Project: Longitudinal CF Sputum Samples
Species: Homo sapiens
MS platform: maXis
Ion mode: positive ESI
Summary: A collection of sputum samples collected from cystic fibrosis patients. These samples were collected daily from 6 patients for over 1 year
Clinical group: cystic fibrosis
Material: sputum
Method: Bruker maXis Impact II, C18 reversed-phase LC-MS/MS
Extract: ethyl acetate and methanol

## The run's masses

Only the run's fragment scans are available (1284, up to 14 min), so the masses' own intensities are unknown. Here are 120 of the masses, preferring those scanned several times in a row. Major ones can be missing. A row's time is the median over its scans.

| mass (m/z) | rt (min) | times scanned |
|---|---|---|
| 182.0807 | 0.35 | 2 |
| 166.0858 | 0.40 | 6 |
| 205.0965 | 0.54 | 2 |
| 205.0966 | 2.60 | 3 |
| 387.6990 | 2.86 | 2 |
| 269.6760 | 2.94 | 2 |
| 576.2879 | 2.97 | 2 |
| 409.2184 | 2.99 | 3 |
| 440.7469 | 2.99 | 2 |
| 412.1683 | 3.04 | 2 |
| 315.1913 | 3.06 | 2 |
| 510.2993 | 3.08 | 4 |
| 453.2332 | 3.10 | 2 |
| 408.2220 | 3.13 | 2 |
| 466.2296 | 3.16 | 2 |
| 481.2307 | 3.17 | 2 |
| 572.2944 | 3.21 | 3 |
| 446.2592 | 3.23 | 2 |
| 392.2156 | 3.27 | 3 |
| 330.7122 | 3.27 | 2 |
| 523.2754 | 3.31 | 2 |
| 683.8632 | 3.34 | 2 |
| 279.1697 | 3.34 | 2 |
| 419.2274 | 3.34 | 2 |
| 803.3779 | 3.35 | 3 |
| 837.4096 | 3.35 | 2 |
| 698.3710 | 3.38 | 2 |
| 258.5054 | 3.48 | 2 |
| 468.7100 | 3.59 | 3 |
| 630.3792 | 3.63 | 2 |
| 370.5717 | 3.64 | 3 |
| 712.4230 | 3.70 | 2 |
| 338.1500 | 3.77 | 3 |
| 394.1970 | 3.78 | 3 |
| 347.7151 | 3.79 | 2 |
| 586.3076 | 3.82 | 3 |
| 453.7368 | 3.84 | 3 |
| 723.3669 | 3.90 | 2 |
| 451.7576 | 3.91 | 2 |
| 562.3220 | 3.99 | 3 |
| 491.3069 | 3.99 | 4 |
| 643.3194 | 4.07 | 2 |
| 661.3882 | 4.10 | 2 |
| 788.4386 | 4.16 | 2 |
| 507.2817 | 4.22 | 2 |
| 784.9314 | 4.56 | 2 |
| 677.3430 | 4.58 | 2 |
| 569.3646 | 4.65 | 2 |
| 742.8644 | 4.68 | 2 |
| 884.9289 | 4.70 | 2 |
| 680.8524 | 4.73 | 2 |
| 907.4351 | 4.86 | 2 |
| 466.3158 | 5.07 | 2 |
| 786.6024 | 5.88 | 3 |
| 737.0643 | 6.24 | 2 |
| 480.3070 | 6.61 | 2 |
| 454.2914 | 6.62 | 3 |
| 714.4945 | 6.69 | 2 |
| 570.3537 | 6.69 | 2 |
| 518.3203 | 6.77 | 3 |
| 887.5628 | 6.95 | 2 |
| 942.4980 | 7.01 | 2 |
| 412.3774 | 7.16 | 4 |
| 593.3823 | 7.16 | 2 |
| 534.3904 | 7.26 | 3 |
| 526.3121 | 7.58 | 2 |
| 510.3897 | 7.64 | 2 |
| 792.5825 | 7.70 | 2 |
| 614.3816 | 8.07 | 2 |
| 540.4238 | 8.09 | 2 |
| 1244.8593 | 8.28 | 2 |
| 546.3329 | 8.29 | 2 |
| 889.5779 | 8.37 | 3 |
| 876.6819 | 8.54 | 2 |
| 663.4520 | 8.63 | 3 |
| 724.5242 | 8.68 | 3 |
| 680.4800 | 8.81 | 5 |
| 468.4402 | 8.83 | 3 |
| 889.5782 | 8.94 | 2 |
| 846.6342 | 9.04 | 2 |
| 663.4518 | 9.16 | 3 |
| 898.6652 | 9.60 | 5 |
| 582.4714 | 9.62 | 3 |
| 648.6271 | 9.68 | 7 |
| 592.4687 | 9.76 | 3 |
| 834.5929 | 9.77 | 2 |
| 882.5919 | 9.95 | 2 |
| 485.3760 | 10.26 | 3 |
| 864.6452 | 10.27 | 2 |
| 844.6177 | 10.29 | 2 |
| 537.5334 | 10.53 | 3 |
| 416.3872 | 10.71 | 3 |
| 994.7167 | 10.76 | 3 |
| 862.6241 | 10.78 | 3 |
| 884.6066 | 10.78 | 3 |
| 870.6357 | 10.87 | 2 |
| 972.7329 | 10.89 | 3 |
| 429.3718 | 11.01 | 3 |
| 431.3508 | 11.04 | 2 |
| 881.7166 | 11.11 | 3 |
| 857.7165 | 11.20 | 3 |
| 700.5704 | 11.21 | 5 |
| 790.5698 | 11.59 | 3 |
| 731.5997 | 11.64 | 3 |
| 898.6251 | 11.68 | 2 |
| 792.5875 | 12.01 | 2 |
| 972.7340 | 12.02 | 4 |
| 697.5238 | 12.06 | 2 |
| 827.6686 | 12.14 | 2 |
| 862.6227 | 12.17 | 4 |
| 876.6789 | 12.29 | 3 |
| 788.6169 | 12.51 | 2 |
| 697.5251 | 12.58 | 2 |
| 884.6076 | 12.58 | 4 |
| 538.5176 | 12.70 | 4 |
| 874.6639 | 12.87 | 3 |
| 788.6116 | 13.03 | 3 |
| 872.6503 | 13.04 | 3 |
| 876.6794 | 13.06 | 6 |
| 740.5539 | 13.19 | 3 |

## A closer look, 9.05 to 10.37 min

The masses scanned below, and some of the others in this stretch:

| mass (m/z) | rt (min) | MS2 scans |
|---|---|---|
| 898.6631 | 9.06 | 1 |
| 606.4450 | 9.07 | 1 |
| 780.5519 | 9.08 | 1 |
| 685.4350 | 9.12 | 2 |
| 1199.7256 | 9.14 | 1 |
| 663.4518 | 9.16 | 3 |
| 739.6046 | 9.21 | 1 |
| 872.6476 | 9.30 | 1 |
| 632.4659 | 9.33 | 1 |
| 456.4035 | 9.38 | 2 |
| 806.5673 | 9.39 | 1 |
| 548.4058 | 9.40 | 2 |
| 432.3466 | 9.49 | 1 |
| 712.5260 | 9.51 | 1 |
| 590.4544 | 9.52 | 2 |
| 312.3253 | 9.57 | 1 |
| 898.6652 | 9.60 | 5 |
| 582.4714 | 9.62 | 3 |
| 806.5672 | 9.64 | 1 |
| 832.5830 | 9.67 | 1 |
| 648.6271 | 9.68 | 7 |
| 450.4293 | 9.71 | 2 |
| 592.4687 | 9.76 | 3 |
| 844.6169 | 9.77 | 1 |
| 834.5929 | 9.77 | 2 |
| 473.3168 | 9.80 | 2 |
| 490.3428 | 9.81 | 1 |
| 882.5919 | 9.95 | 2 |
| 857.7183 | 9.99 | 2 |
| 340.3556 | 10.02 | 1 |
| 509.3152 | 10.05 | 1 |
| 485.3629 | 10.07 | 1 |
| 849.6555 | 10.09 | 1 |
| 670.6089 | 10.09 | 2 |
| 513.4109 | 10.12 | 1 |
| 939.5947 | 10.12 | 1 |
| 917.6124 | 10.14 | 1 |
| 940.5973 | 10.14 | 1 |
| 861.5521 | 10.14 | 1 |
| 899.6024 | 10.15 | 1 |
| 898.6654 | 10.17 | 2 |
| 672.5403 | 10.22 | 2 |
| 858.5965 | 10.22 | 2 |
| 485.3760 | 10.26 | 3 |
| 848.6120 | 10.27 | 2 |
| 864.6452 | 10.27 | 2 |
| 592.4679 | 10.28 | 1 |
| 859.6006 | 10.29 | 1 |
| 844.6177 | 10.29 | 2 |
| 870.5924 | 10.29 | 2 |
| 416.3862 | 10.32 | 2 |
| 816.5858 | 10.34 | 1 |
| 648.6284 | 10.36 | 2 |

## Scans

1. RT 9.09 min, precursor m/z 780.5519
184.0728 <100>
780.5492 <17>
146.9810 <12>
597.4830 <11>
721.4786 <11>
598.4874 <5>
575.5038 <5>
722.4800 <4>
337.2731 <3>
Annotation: Ion formula probably C42H80NNaO8P+. Class: Glycerophospholipids.
Assigned peaks: 780.5492 precursor; 721.4786 C39H71NaO8P+; 575.5038 C37H67O4+; 146.9810 C2H5NaO4P+

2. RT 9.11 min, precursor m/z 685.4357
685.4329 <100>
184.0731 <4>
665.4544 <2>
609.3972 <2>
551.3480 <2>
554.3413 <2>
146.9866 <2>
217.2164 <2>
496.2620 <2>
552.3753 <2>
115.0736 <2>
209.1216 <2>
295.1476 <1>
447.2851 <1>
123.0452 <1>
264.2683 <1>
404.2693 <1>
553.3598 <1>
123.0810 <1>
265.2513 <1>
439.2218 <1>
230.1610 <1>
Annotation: Formula: undetermined. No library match.

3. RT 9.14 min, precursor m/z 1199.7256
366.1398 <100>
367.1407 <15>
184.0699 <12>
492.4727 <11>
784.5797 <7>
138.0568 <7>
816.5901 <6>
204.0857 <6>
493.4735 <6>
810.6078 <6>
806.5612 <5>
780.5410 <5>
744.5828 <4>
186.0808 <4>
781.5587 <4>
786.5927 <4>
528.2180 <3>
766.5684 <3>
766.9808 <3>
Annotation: Ion formula probably C58H107N2O23+. This scan alone may not settle the call.
Possible structures for C58H106N2O23 [M+H]+ (probability): GA1 d18:1/14:0, CCCCCCCCCCCCCC=CC(O)C(COC1OC(CO)C(OC2OC(CO)C(OC3OC(CO)C(O)C(OC4OC(CO)C(O)C(O)C4O)C3NC(C)=O)C(O)C2O)C(O)C1O)NC(=O)CCCCCCCCCCCCC: 6%; GA1 d18:0/36:5, CCCCC=CCCCCCCCC(=O)NC(COC1OC(CO)C(OC2OC(CO)C(OC3OC(CO)C(O)C(OC4OC(CO)C(O)C(O)C4O)C3NC(C)=O)C(O)C2O)C(O)C1O)C(O)CCCCCCCCCCCCCCC: 5%; Gb4Cer d18:0/14:1, CCCCC=CCCCCCCCC(=O)NC(COC1OC(CO)C(OC2OC(CO)C(OC3OC(CO)C(O)C(OC4OC(CO)C(O)C(O)C4NC(C)=O)C3O)C(O)C2O)C(O)C1O)C(O)CCCCCCCCCCCCCCC: 3%; Gb4Cer d18:1/14:0, CCCCCCCCCCCCCC=CC(O)C(COC1OC(CO)C(OC2OC(CO)C(OC3OC(CO)C(O)C(OC4OC(CO)C(O)C(O)C4NC(C)=O)C3O)C(O)C2O)C(O)C1O)NC(=O)CCCCCCCCCCCCC: 3%; GA1 d20:1/12:0, CCCCCCCCCCCCCCCC=CC(O)C(COC1OC(CO)C(OC2OC(CO)C(OC3OC(CO)C(O)C(OC4OC(CO)C(O)C(O)C4O)C3NC(C)=O)C(O)C2O)C(O)C1O)NC(=O)CCCCCCCCCCC: 3%; other: 80%
Assigned peaks: 810.6078 C46H84NO10+; 806.5612 C42H80NO13+; 493.4735 C36H61+; 204.0857 C8H14NO5+

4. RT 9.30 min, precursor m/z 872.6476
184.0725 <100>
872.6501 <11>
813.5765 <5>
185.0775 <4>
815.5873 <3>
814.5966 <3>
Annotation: A weak lead: PC O-44:8, C52H90NO7P, [M+H]+. This scan alone may not settle the call.
Assigned peaks: 813.5765 C49H82O7P+

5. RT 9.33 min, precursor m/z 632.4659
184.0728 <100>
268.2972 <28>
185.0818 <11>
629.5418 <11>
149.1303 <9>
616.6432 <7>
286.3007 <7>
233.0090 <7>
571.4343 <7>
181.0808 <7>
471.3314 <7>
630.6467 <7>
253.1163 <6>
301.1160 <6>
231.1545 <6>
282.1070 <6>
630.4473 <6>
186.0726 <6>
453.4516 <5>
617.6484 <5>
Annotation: C34H67NO7P+; most likely C34H66NO7P as [M+H]+. No structure assigned. This scan alone may not settle the call.

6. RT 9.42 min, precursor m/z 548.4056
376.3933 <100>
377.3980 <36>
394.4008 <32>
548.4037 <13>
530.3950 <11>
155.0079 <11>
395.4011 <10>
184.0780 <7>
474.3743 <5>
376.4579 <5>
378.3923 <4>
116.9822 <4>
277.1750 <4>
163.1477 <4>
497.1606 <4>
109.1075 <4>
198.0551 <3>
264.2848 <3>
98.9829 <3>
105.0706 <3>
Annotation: A weak lead: LPE O-24:2, C29H58NO6P, [M+H]+. This scan alone may not settle the call.
Assigned peaks: 548.4037 precursor; 530.3950 C29H57NO5P+; 376.3933 C26H50N+

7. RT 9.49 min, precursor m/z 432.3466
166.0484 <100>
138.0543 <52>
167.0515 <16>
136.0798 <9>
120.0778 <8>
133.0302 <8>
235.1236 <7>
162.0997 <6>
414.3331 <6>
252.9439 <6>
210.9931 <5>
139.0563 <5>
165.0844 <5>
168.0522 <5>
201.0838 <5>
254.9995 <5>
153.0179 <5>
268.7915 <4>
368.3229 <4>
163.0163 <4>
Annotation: Ion formula C27H46NO3+; adduct and structure open. This scan alone may not settle the call.

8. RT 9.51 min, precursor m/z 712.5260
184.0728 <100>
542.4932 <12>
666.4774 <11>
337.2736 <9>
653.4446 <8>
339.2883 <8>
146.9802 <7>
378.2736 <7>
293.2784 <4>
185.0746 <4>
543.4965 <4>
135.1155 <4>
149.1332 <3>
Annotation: Probably PC O-32:4, C40H74NO7P, as [M+H]+.
Assigned peaks: 542.4932 C36H64NO2+; 339.2883 C21H39O3+; 337.2736 C21H37O3+

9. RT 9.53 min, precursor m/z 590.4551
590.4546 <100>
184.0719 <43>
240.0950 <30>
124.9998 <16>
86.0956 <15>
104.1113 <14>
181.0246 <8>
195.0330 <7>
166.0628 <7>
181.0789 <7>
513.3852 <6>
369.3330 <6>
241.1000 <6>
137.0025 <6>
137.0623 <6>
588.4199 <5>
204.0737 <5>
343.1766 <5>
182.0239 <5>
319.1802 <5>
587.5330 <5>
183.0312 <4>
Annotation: Ion formula C32H65NO6P+; adduct and structure open. This scan alone may not settle the call.

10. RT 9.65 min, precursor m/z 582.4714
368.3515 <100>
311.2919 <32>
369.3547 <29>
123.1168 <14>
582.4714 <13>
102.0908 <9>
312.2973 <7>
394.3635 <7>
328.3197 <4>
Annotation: Ion formula C34H64NO6+; adduct and structure open. This scan alone may not settle the call.
Assigned peaks: 582.4714 precursor; 368.3515 C23H46NO2+; 123.1168 C9H15+; 102.0908 C5H12NO+

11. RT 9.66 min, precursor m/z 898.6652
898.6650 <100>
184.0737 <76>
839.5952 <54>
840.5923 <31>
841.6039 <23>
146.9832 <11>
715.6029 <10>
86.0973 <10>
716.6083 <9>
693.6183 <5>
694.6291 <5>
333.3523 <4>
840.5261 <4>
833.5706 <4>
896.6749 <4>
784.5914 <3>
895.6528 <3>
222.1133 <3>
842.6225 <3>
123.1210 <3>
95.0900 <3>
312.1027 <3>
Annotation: A weak lead: PC O-46:9, C54H92NO7P, [M+H]+.
Assigned peaks: 898.6650 precursor; 839.5952 C51H84O7P+; 694.6291 C50H80N+; 693.6183 C47H81O3+; 146.9832 C4H4O4P+

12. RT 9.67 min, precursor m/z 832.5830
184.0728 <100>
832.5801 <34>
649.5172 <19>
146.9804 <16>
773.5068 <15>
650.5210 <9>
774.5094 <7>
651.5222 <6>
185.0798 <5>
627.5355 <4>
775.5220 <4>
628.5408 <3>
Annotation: Ion formula probably C46H84NNaO8P+.
Assigned peaks: 832.5801 precursor; 773.5068 C43H75NaO8P+; 185.0798 C9H13O4+

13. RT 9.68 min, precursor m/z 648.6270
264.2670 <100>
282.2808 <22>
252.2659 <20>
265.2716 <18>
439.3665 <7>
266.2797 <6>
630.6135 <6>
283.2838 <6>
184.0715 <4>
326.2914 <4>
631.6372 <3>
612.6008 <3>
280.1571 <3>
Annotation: Probably Cer 42:2;O2, C42H81NO3, as [M+H]+. This scan alone may not settle the call.
Assigned peaks: 264.2670 C18H34N+

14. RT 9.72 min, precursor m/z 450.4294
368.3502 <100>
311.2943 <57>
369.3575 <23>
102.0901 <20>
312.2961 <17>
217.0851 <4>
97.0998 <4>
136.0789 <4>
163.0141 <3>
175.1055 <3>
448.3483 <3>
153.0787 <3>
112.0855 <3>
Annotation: Tentative formulas, best first: C29H56NO2+, score 0.44. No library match.

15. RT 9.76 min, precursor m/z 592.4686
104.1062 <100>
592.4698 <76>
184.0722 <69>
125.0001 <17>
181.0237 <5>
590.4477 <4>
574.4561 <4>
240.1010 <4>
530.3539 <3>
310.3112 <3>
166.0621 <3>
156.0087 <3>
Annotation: A weak lead: LPC O-24:1, C32H66NO6P, [M+H]+.
Assigned peaks: 592.4698 precursor; 125.0001 C2H6O4P+; 104.1062 C5H14NO+

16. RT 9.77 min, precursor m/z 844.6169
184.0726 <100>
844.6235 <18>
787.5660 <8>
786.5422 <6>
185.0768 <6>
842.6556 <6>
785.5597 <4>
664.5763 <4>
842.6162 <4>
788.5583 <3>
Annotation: A weak lead: PC O-42:8, C50H86NO7P, [M+H]+. This scan alone may not settle the call.
Assigned peaks: 844.6235 precursor; 786.5422 C46H77NO7P+

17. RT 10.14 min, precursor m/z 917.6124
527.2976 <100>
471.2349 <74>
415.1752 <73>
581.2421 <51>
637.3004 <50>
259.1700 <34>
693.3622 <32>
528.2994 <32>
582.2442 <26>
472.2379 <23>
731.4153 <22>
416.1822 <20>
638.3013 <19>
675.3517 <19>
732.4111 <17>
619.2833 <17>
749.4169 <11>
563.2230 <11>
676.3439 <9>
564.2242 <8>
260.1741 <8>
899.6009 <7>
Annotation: Tentatively CC(C)(C)c1cc(CCC(=O)OCC(CO)(COC(=O)CCc2cc(C(C)(C)C)c(O)c(C(C)(C)C)c2)COC(=O)CCc2cc(C(C)(C)C)c(O)c(C(C)(C)C)c2)cc(C(C)(C)C)c1O (C56H84O10, [M+H]+). This scan alone may not settle the call.
Possible structures for C56H84O10 [M+H]+ (probability): CC(C)(C)c1cc(CCC(=O)OCC(CO)(COC(=O)CCc2cc(C(C)(C)C)c(O)c(C(C)(C)C)c2)COC(=O)CCc2cc(C(C)(C)C)c(O)c(C(C)(C)C)c2)cc(C(C)(C)C)c1O: 68%; other: 32%
Assigned peaks: 899.6009 C56H83O9+; 731.4153 C44H59O9+; 693.3622 C40H53O10+; 675.3517 C40H51O9+; 637.3004 C36H45O10+; 582.2442 C32H38O10+•; 527.2976 C31H43O7+; 471.2349 C27H35O7+; 416.1822 C23H28O7+•; 415.1752 C23H27O7+

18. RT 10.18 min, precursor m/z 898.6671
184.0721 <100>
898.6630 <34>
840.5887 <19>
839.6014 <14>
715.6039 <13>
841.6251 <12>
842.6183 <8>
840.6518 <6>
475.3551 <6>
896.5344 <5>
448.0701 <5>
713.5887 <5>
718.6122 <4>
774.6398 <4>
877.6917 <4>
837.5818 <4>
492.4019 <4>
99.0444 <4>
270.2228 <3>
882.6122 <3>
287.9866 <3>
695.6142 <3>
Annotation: Ion formula probably C54H93NO7P+.
Assigned peaks: 898.6630 precursor; 840.5887 C50H83NO7P+; 774.6398 C51H84NO4+; 718.6122 C48H80NO3+; 715.6039 C52H77N+•

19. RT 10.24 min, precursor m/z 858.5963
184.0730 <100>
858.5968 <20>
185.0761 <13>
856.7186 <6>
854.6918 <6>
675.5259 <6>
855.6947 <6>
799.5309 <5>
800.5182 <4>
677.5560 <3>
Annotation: Probably PC 42:8, C50H84NO8P, as [M+H]+. This scan alone may not settle the call.

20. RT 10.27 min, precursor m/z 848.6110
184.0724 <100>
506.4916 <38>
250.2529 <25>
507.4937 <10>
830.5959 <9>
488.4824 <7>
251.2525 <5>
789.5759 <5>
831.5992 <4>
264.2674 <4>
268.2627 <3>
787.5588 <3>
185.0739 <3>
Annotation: Ion formula probably C49H87NO8P+. This scan alone may not settle the call.
Assigned peaks: 789.5759 C47H82O7P+; 506.4916 C33H64NO2+; 488.4824 C33H62NO+; 250.2529 C17H32N+

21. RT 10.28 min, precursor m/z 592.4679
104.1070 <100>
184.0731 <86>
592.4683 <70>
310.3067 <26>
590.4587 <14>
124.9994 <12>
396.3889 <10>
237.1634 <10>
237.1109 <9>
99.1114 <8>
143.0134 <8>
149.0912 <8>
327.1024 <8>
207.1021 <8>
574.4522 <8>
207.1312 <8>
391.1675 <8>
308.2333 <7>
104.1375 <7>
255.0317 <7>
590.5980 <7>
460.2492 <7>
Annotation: Probably LPC O-24:1, C32H66NO6P, as [M+H]+.
Assigned peaks: 592.4683 precursor; 308.2333 C15H35NO3P+; 237.1634 C18H21+; 207.1021 C12H15O3+; 124.9994 C2H6O4P+; 104.1070 C5H14NO+

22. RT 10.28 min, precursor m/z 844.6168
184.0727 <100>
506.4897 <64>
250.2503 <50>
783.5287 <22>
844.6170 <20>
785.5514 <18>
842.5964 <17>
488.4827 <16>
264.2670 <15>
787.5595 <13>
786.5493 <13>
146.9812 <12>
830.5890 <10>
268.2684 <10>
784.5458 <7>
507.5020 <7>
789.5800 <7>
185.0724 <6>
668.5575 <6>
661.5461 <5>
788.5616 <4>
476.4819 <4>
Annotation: Ion formula probably C48H88NNaO7P+.
Assigned peaks: 844.6170 precursor; 789.5800 C47H82O7P+; 787.5595 C45H81NaO7P+; 786.5493 C45H80NaO7P+•; 506.4897 C31H65NNaO2+; 488.4827 C33H62NO+; 476.4819 C32H62NO+; 264.2670 C18H34N+; 250.2503 C15H33NNa+; 146.9812 C2H5NaO4P+

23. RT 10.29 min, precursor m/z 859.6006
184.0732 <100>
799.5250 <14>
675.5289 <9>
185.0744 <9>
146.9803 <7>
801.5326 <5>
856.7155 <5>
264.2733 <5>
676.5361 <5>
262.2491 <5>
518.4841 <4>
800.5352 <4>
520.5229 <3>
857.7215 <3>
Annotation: A weak lead: PC 42:8, C50H84NO8P, [M+H]+. What was isolated is the M+1 isotope of that ion.

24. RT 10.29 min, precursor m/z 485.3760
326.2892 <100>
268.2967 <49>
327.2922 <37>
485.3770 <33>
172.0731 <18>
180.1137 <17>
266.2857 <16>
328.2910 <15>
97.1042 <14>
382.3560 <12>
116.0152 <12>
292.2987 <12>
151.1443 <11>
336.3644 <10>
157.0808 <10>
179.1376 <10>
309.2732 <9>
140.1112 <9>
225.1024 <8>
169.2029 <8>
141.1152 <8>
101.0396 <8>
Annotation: Ion formula C27H53N2O3S+; adduct and structure open. This scan alone may not settle the call.

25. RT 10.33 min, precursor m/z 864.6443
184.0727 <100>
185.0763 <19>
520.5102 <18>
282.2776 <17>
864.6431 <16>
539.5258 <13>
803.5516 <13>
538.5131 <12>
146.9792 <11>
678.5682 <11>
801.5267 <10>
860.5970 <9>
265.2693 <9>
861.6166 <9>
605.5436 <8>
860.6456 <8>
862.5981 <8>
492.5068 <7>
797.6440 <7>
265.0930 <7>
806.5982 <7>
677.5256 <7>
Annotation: Probably PC 42:5, C50H90NO8P, as [M+H]+.
Assigned peaks: 864.6431 precursor; 678.5682 C42H79O4P+•; 677.5256 C41H74O5P+; 282.2776 C18H36NO+

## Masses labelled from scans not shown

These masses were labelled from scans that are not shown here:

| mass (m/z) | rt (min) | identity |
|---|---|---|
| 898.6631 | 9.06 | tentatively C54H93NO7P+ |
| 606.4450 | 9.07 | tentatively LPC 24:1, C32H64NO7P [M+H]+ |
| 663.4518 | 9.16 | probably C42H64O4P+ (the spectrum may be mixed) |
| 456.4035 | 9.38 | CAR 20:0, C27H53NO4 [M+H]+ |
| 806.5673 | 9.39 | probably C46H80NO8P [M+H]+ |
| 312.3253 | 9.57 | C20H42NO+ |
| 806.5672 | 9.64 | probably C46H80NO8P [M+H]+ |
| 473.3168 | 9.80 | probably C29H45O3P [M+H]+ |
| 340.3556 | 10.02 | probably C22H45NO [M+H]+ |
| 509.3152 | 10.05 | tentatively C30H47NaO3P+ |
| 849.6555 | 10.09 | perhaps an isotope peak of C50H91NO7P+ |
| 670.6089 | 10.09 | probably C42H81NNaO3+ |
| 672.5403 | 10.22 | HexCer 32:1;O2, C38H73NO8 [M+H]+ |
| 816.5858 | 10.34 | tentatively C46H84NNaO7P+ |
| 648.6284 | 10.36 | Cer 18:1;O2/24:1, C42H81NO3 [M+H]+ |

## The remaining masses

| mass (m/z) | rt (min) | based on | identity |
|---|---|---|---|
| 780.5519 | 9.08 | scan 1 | tentatively C42H80NNaO8P+ |
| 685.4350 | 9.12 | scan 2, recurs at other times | unknown (perhaps background, or a peak's tail) |
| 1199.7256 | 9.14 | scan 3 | tentatively C58H107N2O23+ |
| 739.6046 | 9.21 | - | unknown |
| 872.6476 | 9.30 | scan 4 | tentatively PC O-44:8, C52H90NO7P [M+H]+ |
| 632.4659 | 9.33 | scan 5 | probably C34H66NO7P [M+H]+ |
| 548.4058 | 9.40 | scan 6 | tentatively LPE O-24:2, C29H58NO6P [M+H]+ |
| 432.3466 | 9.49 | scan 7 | probably C27H46NO3+ |
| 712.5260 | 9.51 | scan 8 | likely PC O-32:4, C40H74NO7P [M+H]+ |
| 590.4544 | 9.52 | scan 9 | probably C32H65NO6P+ |
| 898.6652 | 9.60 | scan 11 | tentatively PC O-46:9, C54H92NO7P [M+H]+ |
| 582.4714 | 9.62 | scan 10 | probably C34H64NO6+ |
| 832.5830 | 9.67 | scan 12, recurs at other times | tentatively C46H84NNaO8P+ (perhaps background, or a peak's tail) |
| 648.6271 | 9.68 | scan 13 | likely Cer 42:2;O2, C42H81NO3 [M+H]+ |
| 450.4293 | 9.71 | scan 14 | unknown |
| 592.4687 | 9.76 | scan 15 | tentatively LPC O-24:1, C32H66NO6P [M+H]+ |
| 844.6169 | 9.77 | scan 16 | tentatively PC O-42:8, C50H86NO7P [M+H]+ |
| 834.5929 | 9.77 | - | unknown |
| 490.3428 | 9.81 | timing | probably [M+NH4]+ of the molecule that gives 473.3168 (C29H45O3P) |
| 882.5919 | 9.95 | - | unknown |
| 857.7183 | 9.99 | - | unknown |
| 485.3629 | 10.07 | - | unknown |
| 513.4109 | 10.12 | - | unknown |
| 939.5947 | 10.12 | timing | probably [M+Na]+ of the molecule that gives 917.6124 (C56H84O10), usually a lab contaminant |
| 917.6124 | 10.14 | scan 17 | tentatively CC(C)(C)c1cc(CCC(=O)OCC(CO)(COC(=O)CCc2cc(C(C)(C)C)c(O)c(C(C)(C)C)c2)COC(=O)CCc2cc(C(C)(C)C)c(O)c(C(C)(C)C)c2)cc(C(C)(C)C)c1O, C56H84O10 [M+H]+, usually a lab contaminant |
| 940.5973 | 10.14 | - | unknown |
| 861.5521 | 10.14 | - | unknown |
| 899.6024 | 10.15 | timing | probably [M+H-H2O]+ of the molecule that gives 917.6124 (C56H84O10), usually a lab contaminant |
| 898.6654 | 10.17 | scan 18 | tentatively C54H93NO7P+ |
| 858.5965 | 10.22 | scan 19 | likely PC 42:8, C50H84NO8P [M+H]+ |
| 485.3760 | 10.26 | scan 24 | probably C27H53N2O3S+ |
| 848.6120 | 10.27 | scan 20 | tentatively C49H87NO8P+ |
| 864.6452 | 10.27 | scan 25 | likely PC 42:5, C50H90NO8P [M+H]+ |
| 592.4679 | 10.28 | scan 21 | likely LPC O-24:1, C32H66NO6P [M+H]+ |
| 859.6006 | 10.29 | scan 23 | perhaps an isotope peak of C50H85NO8P+ |
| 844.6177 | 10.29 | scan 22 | tentatively C48H88NNaO7P+ |
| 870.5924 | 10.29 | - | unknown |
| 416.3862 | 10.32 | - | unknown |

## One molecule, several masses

- At 9.80 min, 2 masses probably come from one molecule, C29H45O3P: 473.3168 [M+H]+ and 490.3428 [M+NH4]+.
- At 10.14 min, 3 masses probably come from one molecule, tentatively CC(C)(C)c1cc(CCC(=O)OCC(CO)(COC(=O)CCc2cc(C(C)(C)C)c(O)c(C(C)(C)C)c2)COC(=O)CCc2cc(C(C)(C)C)c(O)c(C(C)(C)C)c2)cc(C(C)(C)C)c1O (C56H84O10), usually a lab contaminant: 917.6124 [M+H]+, 939.5947 [M+Na]+ and 899.6024 [M+H-H2O]+.